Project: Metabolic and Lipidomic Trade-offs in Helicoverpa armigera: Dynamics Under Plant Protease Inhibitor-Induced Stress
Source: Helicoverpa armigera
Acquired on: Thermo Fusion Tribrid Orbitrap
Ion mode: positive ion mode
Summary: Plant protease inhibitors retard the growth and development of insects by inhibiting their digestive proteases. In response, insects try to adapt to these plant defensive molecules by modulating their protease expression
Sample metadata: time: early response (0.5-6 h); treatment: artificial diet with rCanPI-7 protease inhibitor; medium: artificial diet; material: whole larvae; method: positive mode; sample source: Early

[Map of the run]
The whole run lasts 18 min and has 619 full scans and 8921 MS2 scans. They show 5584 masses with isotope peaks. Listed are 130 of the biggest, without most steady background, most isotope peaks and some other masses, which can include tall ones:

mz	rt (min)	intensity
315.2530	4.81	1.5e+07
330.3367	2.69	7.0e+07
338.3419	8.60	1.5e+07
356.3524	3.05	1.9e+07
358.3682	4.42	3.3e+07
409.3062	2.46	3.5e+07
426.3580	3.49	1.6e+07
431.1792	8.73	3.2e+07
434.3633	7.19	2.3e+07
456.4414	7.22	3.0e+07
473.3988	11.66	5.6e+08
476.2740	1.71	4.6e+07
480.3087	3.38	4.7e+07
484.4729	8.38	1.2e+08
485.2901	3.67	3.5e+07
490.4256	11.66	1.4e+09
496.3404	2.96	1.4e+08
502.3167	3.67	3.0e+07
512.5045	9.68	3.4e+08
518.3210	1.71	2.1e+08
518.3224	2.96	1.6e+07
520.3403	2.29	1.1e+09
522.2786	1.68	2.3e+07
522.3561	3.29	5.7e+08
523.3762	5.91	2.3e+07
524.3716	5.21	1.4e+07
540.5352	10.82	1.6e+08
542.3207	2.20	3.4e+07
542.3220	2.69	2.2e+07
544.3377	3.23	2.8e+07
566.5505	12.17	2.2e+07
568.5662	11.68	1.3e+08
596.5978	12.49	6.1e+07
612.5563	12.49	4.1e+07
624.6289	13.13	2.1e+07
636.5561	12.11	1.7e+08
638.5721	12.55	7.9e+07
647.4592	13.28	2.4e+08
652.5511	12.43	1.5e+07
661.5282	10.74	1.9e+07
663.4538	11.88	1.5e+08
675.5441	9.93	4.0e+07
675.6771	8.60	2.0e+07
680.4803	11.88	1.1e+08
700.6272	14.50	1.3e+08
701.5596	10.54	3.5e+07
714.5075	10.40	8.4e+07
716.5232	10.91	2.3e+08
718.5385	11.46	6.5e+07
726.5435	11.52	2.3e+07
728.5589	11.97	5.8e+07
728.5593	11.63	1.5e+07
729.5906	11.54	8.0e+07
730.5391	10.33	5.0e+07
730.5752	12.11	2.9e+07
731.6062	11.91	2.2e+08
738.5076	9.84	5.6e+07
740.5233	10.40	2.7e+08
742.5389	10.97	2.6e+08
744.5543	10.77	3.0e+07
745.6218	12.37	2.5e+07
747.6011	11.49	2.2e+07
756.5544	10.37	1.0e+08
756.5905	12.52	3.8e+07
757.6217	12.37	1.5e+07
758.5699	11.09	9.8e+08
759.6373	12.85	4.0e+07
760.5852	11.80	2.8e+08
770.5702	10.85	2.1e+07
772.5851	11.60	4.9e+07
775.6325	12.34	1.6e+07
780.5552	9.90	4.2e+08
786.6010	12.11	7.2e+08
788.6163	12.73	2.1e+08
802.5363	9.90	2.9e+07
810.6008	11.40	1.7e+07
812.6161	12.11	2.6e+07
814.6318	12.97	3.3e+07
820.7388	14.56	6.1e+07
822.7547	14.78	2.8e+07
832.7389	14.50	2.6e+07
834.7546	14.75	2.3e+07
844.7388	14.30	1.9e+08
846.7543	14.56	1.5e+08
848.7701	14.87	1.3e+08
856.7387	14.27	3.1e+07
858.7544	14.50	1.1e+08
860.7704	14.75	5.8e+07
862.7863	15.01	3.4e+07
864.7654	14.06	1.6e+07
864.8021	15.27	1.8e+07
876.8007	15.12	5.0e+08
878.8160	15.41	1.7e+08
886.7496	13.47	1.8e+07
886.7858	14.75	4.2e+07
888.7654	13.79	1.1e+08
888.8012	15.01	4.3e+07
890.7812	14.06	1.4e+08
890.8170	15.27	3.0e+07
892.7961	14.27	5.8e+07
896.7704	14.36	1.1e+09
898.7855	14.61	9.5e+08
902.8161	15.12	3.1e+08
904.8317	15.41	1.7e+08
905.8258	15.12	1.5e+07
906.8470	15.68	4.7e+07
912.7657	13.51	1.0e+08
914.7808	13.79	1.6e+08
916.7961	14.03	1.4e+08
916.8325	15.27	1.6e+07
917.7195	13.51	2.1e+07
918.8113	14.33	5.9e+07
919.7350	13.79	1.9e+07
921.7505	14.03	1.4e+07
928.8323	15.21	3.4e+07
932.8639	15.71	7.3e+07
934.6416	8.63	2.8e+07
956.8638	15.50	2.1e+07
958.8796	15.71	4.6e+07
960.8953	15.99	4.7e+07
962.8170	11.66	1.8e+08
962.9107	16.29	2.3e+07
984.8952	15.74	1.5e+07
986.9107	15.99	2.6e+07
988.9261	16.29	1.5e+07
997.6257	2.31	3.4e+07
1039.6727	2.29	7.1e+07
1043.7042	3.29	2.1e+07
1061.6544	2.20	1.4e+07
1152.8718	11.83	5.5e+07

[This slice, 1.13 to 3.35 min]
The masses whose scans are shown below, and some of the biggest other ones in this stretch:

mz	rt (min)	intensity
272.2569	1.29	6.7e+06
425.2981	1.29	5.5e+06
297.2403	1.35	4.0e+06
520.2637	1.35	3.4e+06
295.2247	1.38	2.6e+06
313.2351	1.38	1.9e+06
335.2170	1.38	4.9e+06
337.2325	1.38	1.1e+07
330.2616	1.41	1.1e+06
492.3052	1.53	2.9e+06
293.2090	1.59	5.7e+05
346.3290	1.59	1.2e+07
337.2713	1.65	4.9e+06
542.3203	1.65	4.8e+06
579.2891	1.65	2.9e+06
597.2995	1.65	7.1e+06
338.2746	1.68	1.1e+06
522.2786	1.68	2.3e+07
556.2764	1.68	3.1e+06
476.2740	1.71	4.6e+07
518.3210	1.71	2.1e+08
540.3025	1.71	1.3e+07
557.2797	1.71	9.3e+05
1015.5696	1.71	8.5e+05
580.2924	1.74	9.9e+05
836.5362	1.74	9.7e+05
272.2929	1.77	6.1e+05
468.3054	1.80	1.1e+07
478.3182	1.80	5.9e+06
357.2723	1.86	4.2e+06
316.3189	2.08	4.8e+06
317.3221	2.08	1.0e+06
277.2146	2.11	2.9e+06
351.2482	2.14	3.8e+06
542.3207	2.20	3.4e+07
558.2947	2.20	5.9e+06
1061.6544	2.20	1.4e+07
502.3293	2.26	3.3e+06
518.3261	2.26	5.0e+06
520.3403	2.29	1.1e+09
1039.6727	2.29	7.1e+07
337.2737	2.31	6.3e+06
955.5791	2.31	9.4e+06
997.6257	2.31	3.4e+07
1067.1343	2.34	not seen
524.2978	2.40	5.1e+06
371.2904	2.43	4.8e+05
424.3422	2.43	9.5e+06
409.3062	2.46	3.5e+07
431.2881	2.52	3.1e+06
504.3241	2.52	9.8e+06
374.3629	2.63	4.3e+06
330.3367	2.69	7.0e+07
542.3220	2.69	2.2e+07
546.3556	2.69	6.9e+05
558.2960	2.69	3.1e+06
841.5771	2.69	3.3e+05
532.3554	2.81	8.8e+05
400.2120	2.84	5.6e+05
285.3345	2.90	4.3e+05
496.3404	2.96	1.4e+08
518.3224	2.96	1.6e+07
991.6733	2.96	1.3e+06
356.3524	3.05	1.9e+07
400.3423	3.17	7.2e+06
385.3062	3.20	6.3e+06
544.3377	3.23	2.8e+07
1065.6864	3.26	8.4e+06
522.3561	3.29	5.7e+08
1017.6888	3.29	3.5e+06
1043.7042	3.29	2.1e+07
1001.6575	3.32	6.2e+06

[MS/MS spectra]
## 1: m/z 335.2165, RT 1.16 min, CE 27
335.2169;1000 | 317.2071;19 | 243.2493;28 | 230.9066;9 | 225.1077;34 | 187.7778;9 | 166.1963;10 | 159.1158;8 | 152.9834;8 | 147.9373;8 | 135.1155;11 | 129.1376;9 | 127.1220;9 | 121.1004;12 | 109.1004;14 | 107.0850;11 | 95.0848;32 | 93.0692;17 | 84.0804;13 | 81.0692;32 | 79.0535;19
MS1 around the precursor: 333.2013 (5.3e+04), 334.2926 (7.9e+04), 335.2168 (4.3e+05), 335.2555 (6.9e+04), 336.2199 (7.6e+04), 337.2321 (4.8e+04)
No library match. No confident formula. Small ions: 129.1376 C7H17N2+, 127.1220 C7H15N2+, 121.1004 C9H13+, 109.1004 C8H13+, 107.0850 C8H11+, 95.0848 C7H11+, 93.0692 C7H9+, 84.0804 C5H10N+, 81.0692 C6H9+, 79.0535 C6H7+. Commonly read as 84.0804 (lysine or pipecolate immonium), though other structures fit.

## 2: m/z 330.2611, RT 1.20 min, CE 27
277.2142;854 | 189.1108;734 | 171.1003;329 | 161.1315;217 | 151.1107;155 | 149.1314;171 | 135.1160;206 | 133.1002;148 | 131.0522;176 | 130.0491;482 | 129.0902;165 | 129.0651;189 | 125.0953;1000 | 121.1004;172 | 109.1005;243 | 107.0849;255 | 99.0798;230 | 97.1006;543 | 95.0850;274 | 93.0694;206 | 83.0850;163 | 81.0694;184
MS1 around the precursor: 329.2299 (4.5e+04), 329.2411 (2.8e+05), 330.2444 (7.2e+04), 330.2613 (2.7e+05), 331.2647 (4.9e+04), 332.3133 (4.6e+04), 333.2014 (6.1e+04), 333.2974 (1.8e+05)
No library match. No confident formula. Small ions: 171.1003 C9H15O3+, 130.0491 C5H8NO3+, 129.0902 C7H13O2+, 129.0651 C5H9N2O2+, 125.0953 C8H13O+, 121.1004 C9H13+, 109.1005 C8H13+, 107.0849 C8H11+, 99.0798 C6H11O+, 97.1006 C7H13+, 95.0850 C7H11+, 93.0694 C7H9+, 83.0850 C6H11+, 81.0694 C6H9+.

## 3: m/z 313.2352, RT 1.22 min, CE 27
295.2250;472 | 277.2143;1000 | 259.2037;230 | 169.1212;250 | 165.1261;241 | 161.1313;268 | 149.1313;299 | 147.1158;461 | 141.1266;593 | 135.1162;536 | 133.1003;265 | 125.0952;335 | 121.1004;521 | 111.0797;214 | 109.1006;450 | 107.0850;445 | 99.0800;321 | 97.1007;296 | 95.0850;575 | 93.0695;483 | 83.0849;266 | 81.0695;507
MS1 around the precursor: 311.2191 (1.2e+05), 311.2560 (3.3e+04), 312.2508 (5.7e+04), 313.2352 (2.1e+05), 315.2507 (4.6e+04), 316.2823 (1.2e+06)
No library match. No confident formula. Small ions: 169.1212 C10H17O2+, 165.1261 C11H17O+, 149.1313 C11H17+, 141.1266 C9H17O+, 135.1162 C10H15+, 125.0952 C8H13O+, 121.1004 C9H13+, 111.0797 C7H11O+, 109.1006 C8H13+, 107.0850 C8H11+, 99.0800 C6H11O+, 97.1007 C7H13+, 95.0850 C7H11+, 93.0695 C7H9+, 83.0849 C6H11+, 81.0695 C6H9+.

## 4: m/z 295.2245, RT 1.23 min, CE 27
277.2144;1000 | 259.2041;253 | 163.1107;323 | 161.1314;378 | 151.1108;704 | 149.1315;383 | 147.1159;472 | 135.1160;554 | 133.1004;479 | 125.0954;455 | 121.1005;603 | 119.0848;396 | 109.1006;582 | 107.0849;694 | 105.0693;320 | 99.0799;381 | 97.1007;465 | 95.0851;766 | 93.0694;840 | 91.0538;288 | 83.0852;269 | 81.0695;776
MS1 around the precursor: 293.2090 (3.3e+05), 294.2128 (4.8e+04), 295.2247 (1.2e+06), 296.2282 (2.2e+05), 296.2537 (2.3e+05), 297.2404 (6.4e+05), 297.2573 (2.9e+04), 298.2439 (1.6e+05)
Ion formula probably C18H31O3+. Confidence 0.80.
Assigned peaks: 81.0695: C6H9+; 83.0852: C6H11+; 91.0538: C7H7+; 93.0694: C7H9+; 95.0851: C7H11+; 97.1007: C7H13+ (C11H18O3 lost); 99.0799: C6H11O+ (C12H20O2 lost); 105.0693: C8H9+ (C10H22O3 lost); 107.0849: C8H11+ (C10H20O3 lost); 109.1006: C8H13+ (C10H18O3 lost); 119.0848: C9H11+ (C9H20O3 lost); 121.1005: C9H13+ (C9H18O3 lost); 125.0954: C8H13O+ (C10H18O2 lost); 133.1004: C10H13+ (C8H18O3 lost); 135.1160: C10H15+ (C8H16O3 lost); 147.1159: C11H15+ (C7H16O3 lost); 149.1315: C11H17+ (C7H14O3 lost); 151.1108: C10H15O+ (C8H16O2 lost); 161.1314: C12H17+ (C6H14O3 lost); 163.1107: C11H15O+ (C7H16O2 lost); 259.2041: C18H27O+ (2 H2O lost); 277.2144: C18H29O2+ (H2O lost)

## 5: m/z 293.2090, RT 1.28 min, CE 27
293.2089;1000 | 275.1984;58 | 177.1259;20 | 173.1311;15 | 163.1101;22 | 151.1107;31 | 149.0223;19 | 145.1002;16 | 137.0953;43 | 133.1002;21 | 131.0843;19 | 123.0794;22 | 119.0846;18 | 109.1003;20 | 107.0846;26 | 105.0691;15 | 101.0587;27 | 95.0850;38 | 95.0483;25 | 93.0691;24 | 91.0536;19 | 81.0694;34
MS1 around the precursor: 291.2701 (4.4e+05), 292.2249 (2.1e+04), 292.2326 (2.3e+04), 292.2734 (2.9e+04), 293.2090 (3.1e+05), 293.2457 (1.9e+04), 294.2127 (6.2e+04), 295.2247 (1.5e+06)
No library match. No confident formula. Small ions: 173.1311 C13H17+, 151.1107 C10H15O+, 145.1002 C11H13+, 137.0953 C9H13O+, 133.1002 C10H13+, 131.0843 C10H11+, 123.0794 C8H11O+, 119.0846 C9H11+, 109.1003 C8H13+, 107.0846 C8H11+, 105.0691 C8H9+, 101.0587 C5H9O2+, 95.0850 C7H11+, 95.0483 C6H7O+, 93.0691 C7H9+, 91.0536 C7H7+, 81.0694 C6H9+. Commonly read as 91.0536 (benzyl or tropylium), though other structures fit.

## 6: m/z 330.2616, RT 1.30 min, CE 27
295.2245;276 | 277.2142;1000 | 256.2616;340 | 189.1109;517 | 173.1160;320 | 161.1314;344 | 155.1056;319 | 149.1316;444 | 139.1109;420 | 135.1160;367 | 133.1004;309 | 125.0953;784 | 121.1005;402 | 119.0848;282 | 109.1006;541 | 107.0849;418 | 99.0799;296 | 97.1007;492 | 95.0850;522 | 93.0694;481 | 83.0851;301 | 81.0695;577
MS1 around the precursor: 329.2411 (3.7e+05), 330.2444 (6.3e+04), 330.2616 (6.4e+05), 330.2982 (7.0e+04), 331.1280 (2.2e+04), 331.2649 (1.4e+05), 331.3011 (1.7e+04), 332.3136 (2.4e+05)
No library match. No confident formula. Small ions: 173.1160 C9H17O3+, 155.1056 C9H15O2+, 139.1109 C9H15O+, 125.0953 C8H13O+, 121.1005 C9H13+, 119.0848 C9H11+, 109.1006 C8H13+, 107.0849 C8H11+, 99.0799 C6H11O+, 97.1007 C7H13+, 95.0850 C7H11+, 93.0694 C7H9+, 83.0851 C6H11+, 81.0695 C6H9+.

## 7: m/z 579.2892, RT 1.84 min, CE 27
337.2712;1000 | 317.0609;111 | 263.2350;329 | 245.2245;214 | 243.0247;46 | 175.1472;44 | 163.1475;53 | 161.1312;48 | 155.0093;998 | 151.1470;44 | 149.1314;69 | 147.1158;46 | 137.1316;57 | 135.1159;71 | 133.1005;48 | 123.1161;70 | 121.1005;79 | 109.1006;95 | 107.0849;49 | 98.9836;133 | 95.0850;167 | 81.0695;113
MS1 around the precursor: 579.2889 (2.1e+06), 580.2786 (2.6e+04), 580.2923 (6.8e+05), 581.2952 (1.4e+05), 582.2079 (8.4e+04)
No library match. No confident formula. Small ions: 163.1475 C12H19+, 149.1314 C11H17+, 137.1316 C10H17+, 135.1159 C10H15+, 123.1161 C9H15+, 121.1005 C9H13+, 109.1006 C8H13+, 95.0850 C7H11+, 81.0695 C6H9+.

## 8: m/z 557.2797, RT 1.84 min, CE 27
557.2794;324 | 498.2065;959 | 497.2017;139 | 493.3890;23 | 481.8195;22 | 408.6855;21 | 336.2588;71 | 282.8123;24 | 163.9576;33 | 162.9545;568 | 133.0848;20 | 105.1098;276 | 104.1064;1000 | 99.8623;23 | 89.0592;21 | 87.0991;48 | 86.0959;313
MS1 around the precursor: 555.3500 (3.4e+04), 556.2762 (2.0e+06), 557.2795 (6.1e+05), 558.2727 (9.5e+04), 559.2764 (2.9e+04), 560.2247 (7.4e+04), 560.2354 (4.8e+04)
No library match. No confident formula. Small ions: 104.1064 C5H14NO+, 86.0959 C5H12N+. Commonly read as 104.1064 (choline), 86.0959 (leucine or isoleucine immonium), though other structures fit.

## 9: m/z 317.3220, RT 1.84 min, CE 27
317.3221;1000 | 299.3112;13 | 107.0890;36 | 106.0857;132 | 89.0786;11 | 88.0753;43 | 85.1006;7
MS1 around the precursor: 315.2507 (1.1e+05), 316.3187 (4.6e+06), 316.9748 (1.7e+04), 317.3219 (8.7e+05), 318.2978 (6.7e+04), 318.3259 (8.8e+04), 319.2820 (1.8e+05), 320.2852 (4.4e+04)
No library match. No confident formula. Small ions: 106.0857 C4H12NO2+, 88.0753 C4H10NO+, 85.1006 C6H13+.

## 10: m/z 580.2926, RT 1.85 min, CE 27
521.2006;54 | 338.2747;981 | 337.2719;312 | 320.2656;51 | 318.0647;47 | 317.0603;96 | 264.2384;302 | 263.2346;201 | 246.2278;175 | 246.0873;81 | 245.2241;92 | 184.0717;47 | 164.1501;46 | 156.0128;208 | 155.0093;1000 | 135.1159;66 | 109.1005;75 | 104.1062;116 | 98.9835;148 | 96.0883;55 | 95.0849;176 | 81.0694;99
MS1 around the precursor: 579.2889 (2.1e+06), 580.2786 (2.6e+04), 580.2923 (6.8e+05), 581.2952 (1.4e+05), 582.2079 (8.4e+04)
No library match. No confident formula. Small ions: 135.1159 C10H15+, 109.1005 C8H13+, 104.1062 C5H14NO+, 95.0849 C7H11+, 81.0694 C6H9+.

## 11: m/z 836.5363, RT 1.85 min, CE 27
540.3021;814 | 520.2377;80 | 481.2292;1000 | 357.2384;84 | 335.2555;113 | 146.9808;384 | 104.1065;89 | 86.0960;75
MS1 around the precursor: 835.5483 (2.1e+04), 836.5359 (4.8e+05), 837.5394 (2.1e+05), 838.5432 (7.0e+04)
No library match. No confident formula. Small ions: 104.1065 C5H14NO+, 86.0960 C5H12N+.

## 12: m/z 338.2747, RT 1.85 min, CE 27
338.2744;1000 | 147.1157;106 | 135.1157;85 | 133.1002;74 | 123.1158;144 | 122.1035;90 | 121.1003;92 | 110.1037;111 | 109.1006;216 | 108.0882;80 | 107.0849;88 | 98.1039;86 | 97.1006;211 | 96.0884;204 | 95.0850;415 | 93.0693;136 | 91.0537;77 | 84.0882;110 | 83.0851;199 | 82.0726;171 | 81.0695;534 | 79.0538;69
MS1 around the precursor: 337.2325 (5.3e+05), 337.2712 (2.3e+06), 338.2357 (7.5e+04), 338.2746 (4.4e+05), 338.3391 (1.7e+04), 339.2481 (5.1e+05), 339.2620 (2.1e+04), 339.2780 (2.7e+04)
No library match. No confident formula. Small ions: 135.1157 C10H15+, 133.1002 C10H13+, 123.1158 C9H15+, 121.1003 C9H13+, 109.1006 C8H13+, 107.0849 C8H11+, 97.1006 C7H13+, 95.0850 C7H11+, 93.0693 C7H9+, 91.0537 C7H7+, 83.0851 C6H11+, 81.0695 C6H9+, 79.0538 C6H7+.

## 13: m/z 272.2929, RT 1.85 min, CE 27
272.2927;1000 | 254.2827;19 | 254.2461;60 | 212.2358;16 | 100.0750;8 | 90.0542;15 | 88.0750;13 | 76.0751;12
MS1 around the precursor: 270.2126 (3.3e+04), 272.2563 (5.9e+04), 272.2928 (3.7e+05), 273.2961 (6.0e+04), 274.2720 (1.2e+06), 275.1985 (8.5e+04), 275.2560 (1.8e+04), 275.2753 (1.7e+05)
Ion formula probably C17H38NO+.

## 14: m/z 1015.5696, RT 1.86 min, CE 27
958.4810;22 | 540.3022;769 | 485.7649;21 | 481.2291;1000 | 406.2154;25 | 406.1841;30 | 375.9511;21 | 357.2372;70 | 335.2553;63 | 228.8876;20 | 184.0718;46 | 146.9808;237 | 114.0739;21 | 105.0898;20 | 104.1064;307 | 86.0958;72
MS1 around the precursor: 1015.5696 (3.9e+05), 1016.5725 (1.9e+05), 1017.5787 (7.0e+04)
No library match. No confident formula. Small ions: 104.1064 C5H14NO+, 86.0958 C5H12N+. Commonly read as 104.1064 (choline), though other structures fit.

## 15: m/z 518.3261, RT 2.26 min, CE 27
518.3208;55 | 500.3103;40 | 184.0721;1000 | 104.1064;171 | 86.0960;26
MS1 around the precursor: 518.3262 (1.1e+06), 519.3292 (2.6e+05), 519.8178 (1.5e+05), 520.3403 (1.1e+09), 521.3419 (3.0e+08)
[M+H]+ of LPC 18:3, C26H48NO7P (rule-based lipid annotation).
Assigned peaks: 104.1064: C5H14NO+; 184.0721: C5H15NO4P+; 500.3103: C26H47NO6P+ (H2O lost); 518.3208: C26H49NO7P+ (precursor)

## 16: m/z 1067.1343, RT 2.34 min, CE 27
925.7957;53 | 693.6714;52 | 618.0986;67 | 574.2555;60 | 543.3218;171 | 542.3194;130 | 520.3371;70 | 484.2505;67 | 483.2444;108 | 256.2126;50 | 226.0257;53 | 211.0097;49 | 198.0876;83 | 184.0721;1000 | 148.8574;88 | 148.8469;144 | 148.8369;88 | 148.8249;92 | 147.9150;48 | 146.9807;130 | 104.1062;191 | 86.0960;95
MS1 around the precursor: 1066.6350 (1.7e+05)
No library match. No confident formula. Small ions: 104.1062 C5H14NO+, 86.0960 C5H12N+. Commonly read as 104.1062 (choline), though other structures fit.

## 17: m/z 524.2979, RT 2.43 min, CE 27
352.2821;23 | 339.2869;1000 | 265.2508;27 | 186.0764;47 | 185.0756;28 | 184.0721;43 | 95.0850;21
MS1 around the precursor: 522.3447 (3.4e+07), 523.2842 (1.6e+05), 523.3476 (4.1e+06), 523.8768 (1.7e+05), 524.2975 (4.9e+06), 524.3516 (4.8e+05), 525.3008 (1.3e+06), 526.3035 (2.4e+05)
Ion formula C24H47NO9P+; adduct and structure open. Confidence 1.00.
Assigned peaks: 184.0721: C5H15NO4P+; 339.2869: C21H39O3+ (C3H8NO6P lost)

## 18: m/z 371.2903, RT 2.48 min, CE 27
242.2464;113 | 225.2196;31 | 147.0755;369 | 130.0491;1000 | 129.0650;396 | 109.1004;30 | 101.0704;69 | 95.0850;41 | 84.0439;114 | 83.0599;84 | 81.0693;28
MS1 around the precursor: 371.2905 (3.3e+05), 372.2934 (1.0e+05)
Ion C20H39N2O4+, likely [M+H]+ of C20H38N2O4; structure open. Confidence 0.99. Likely class: Carboxylic acids and derivatives.
Ranked candidates for C20H38N2O4 [M+H]+: 9% 5-amino-5-oxo-2-(pentadecanoylamino)pentanoic acid, CCCCCCCCCCCCCCC(=O)NC(CCC(N)=O)C(=O)O (in silico); 91% not listed
Assigned peaks: 83.0599: C4H7N2+; 84.0439: C4H6NO+; 95.0850: C7H11+; 101.0704: C4H9N2O+; 129.0650: C5H9N2O2+; 130.0491: C5H8NO3+; 147.0755: C5H11N2O3+; 242.2464: C15H32NO+ (C5H7NO3 lost)

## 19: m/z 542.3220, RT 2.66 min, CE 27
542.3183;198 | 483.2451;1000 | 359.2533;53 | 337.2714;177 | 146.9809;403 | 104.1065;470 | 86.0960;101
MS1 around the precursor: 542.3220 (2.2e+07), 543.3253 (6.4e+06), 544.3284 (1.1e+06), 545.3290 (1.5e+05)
Ion formula C26H50NNaO7P+; adduct and structure open. Confidence 0.99.
Assigned peaks: 86.0960: C5H12N+; 104.1065: C5H14NO+; 146.9809: C2H5NaO4P+; 337.2714: C21H37O3+; 359.2533: C21H36NaO3+ (C5H14NO4P lost); 483.2451: C23H41NaO7P+ (C3H9N lost); 542.3183: C26H50NNaO7P+ (precursor)

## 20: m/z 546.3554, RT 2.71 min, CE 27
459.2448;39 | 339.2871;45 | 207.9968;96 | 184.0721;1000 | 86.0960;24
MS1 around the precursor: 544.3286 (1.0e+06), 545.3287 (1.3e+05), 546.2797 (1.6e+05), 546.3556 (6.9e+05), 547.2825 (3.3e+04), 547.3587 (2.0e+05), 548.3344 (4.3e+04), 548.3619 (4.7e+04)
Ion C28H53NO7P+, likely [M+H]+ of C28H52NO7P; structure open. Confidence 0.80.
Assigned peaks: 184.0721: C5H15NO4P+; 339.2871: C21H39O3+

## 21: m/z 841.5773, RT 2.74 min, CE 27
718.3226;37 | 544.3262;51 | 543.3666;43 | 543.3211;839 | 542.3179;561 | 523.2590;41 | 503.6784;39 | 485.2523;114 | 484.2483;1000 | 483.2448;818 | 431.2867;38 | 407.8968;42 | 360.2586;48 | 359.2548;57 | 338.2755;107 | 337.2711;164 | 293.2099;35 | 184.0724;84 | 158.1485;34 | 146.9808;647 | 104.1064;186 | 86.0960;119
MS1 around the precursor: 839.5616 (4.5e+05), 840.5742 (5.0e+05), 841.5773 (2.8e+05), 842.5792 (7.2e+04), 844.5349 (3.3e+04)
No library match. No confident formula. Small ions: 104.1064 C5H14NO+, 86.0960 C5H12N+. Commonly read as 104.1064 (choline), though other structures fit.

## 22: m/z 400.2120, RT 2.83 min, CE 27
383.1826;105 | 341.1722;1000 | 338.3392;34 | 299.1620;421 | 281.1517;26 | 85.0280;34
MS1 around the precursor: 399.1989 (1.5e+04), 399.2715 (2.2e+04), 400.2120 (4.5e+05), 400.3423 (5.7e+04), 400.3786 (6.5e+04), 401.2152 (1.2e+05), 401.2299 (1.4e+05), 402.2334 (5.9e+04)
Ion formula C23H30NO5+; adduct and structure open. Confidence 0.97.
Assigned peaks: 299.1620: C19H23O3+ (C4H7NO2 lost); 341.1722: C21H25O4+ (C2H5NO lost); 383.1826: C23H27O5+ (NH3 lost)

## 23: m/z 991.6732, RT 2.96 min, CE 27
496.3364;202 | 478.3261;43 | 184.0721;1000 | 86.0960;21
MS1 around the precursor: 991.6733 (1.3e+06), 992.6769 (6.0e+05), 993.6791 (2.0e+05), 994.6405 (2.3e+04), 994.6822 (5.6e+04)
Ion formula C48H101N2O14P2+; adduct and structure open. Confidence 0.99. Likely class: Glycerophospholipids.
Assigned peaks: 184.0721: C5H15NO4P+; 478.3261: C24H49NO6P+; 496.3364: C24H51NO7P+

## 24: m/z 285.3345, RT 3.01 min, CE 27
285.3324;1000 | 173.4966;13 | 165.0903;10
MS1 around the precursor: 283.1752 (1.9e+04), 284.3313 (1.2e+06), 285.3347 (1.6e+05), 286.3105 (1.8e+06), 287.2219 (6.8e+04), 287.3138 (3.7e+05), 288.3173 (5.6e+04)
Ion formula C19H42N+; adduct and structure open. What was isolated is the M+1 isotope of that ion.

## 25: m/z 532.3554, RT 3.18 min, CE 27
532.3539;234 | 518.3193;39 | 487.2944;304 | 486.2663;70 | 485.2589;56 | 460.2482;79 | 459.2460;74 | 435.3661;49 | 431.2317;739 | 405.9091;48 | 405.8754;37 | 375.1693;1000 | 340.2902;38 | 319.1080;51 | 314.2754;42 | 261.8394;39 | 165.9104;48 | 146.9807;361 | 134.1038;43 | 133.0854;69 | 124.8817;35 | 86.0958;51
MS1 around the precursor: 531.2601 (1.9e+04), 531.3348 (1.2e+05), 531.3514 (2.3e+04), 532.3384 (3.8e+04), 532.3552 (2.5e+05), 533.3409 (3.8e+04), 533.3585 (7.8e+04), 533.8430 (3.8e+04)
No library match. No confident formula. Mass differences fit C2H7N to 487.2944. Small ions: 133.0854 C6H13O3+, 86.0958 C5H12N+.

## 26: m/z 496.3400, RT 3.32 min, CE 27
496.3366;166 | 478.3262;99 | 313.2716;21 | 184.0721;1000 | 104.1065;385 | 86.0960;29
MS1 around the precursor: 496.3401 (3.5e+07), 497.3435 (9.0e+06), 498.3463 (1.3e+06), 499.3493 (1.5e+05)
lysophosphatidylcholine; LPC 16:0; C24H50NO7P; [M+H]+. Branching and the place of the chain on the backbone are not determined.
Assigned peaks: 104.1065: C5H14NO+; 184.0721: C5H15NO4P+; 478.3262: C24H49NO6P+ (H2O lost); 496.3366: C24H51NO7P+ (precursor)

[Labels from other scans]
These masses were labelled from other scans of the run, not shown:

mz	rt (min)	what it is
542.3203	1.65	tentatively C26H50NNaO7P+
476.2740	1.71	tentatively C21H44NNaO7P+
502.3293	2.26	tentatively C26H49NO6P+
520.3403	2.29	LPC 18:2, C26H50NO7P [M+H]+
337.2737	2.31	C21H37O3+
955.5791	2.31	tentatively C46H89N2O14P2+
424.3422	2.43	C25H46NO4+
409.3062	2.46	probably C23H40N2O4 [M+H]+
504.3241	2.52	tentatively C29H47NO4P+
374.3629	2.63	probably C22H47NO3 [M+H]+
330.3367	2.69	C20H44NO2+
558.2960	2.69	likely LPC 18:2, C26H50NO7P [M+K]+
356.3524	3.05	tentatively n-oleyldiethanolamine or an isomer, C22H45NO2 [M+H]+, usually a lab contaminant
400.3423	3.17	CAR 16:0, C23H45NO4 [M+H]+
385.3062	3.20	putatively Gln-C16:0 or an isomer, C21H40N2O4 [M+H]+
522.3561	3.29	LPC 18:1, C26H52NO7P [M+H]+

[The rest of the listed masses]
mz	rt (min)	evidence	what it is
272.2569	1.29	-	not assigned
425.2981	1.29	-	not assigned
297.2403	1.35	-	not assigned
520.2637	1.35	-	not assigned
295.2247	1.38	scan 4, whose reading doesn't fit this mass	not assigned
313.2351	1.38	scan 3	not assigned
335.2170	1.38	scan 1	not assigned
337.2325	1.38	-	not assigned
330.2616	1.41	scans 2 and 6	not assigned
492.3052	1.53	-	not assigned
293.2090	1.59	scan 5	not assigned
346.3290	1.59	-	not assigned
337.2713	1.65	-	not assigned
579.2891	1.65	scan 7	not assigned
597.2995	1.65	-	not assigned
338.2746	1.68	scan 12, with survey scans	probably an isotope peak of 337.2713
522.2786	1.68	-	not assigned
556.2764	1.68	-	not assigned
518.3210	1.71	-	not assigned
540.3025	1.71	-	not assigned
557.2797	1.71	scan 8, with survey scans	probably an isotope peak of 556.2764
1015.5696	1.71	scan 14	not assigned
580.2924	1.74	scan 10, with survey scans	probably an isotope peak of 579.2891
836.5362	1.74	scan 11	not assigned
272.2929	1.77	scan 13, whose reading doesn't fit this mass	not assigned
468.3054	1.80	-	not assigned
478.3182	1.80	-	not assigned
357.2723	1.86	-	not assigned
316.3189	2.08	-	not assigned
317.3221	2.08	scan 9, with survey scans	probably an isotope peak of 316.3189
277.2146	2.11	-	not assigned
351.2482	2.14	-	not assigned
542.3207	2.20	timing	probably [M+Na]+ of the molecule that gives 520.3403 (LPC 18:2)
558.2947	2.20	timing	probably [M+K]+ of the molecule that gives 520.3403 (LPC 18:2)
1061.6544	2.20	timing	probably [2M+Na]+ of the molecule that gives 520.3403 (LPC 18:2)
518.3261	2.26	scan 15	LPC 18:3, C26H48NO7P [M+H]+
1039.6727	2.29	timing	probably [2M+H]+ of the molecule that gives 520.3403 (LPC 18:2)
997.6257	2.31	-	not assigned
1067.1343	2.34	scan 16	not assigned
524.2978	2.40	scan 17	C24H47NO9P+
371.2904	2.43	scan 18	probably C20H38N2O4 [M+H]+
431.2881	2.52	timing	probably [M+Na]+ of the molecule that gives 409.3062 (C23H40N2O4)
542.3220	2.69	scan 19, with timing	probably [M+Na]+ of the molecule that gives 558.2960 (likely LPC 18:2)
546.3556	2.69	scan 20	probably C28H52NO7P [M+H]+
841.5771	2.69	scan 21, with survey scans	probably an isotope peak of 840.5732
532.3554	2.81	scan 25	not assigned
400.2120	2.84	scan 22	C23H30NO5+
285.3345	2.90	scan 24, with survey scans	probably an isotope peak of 284.3312
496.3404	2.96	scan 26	LPC 16:0, C24H50NO7P [M+H]+
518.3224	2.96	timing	probably [M+Na]+ of the molecule that gives 496.3404 (LPC 16:0)
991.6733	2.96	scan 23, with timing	probably [2M+H]+ of the molecule that gives 496.3404 (LPC 16:0)
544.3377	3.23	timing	probably [M+Na]+ of the molecule that gives 522.3561 (LPC 18:1)
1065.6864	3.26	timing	probably [2M+Na]+ of the molecule that gives 522.3561 (LPC 18:1)
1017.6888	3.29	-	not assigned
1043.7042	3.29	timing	probably [2M+H]+ of the molecule that gives 522.3561 (LPC 18:1)
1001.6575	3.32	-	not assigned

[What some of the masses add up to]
- At 2.29 min, 5 masses probably come from one molecule, LPC 18:2 (C26H50NO7P): 520.3403 [M+H]+, 542.3207 [M+Na]+, 558.2947 [M+K]+, 1039.6727 [2M+H]+ and 1061.6544 [2M+Na]+.
- At 2.46 min, 2 masses probably come from one molecule, C23H40N2O4: 409.3062 [M+H]+ and 431.2881 [M+Na]+.
- At 2.69 min, 2 masses probably come from one molecule, likely LPC 18:2 (C26H50NO7P): 558.2960 [M+K]+ and 542.3220 [M+Na]+.
- At 2.96 min, 3 masses probably come from one molecule, LPC 16:0 (C24H50NO7P): 496.3404 [M+H]+, 518.3224 [M+Na]+ and 991.6733 [2M+H]+.
- At 3.29 min, 4 masses probably come from one molecule, LPC 18:1 (C26H52NO7P): 522.3561 [M+H]+, 544.3377 [M+Na]+, 1043.7042 [2M+H]+ and 1065.6864 [2M+Na]+.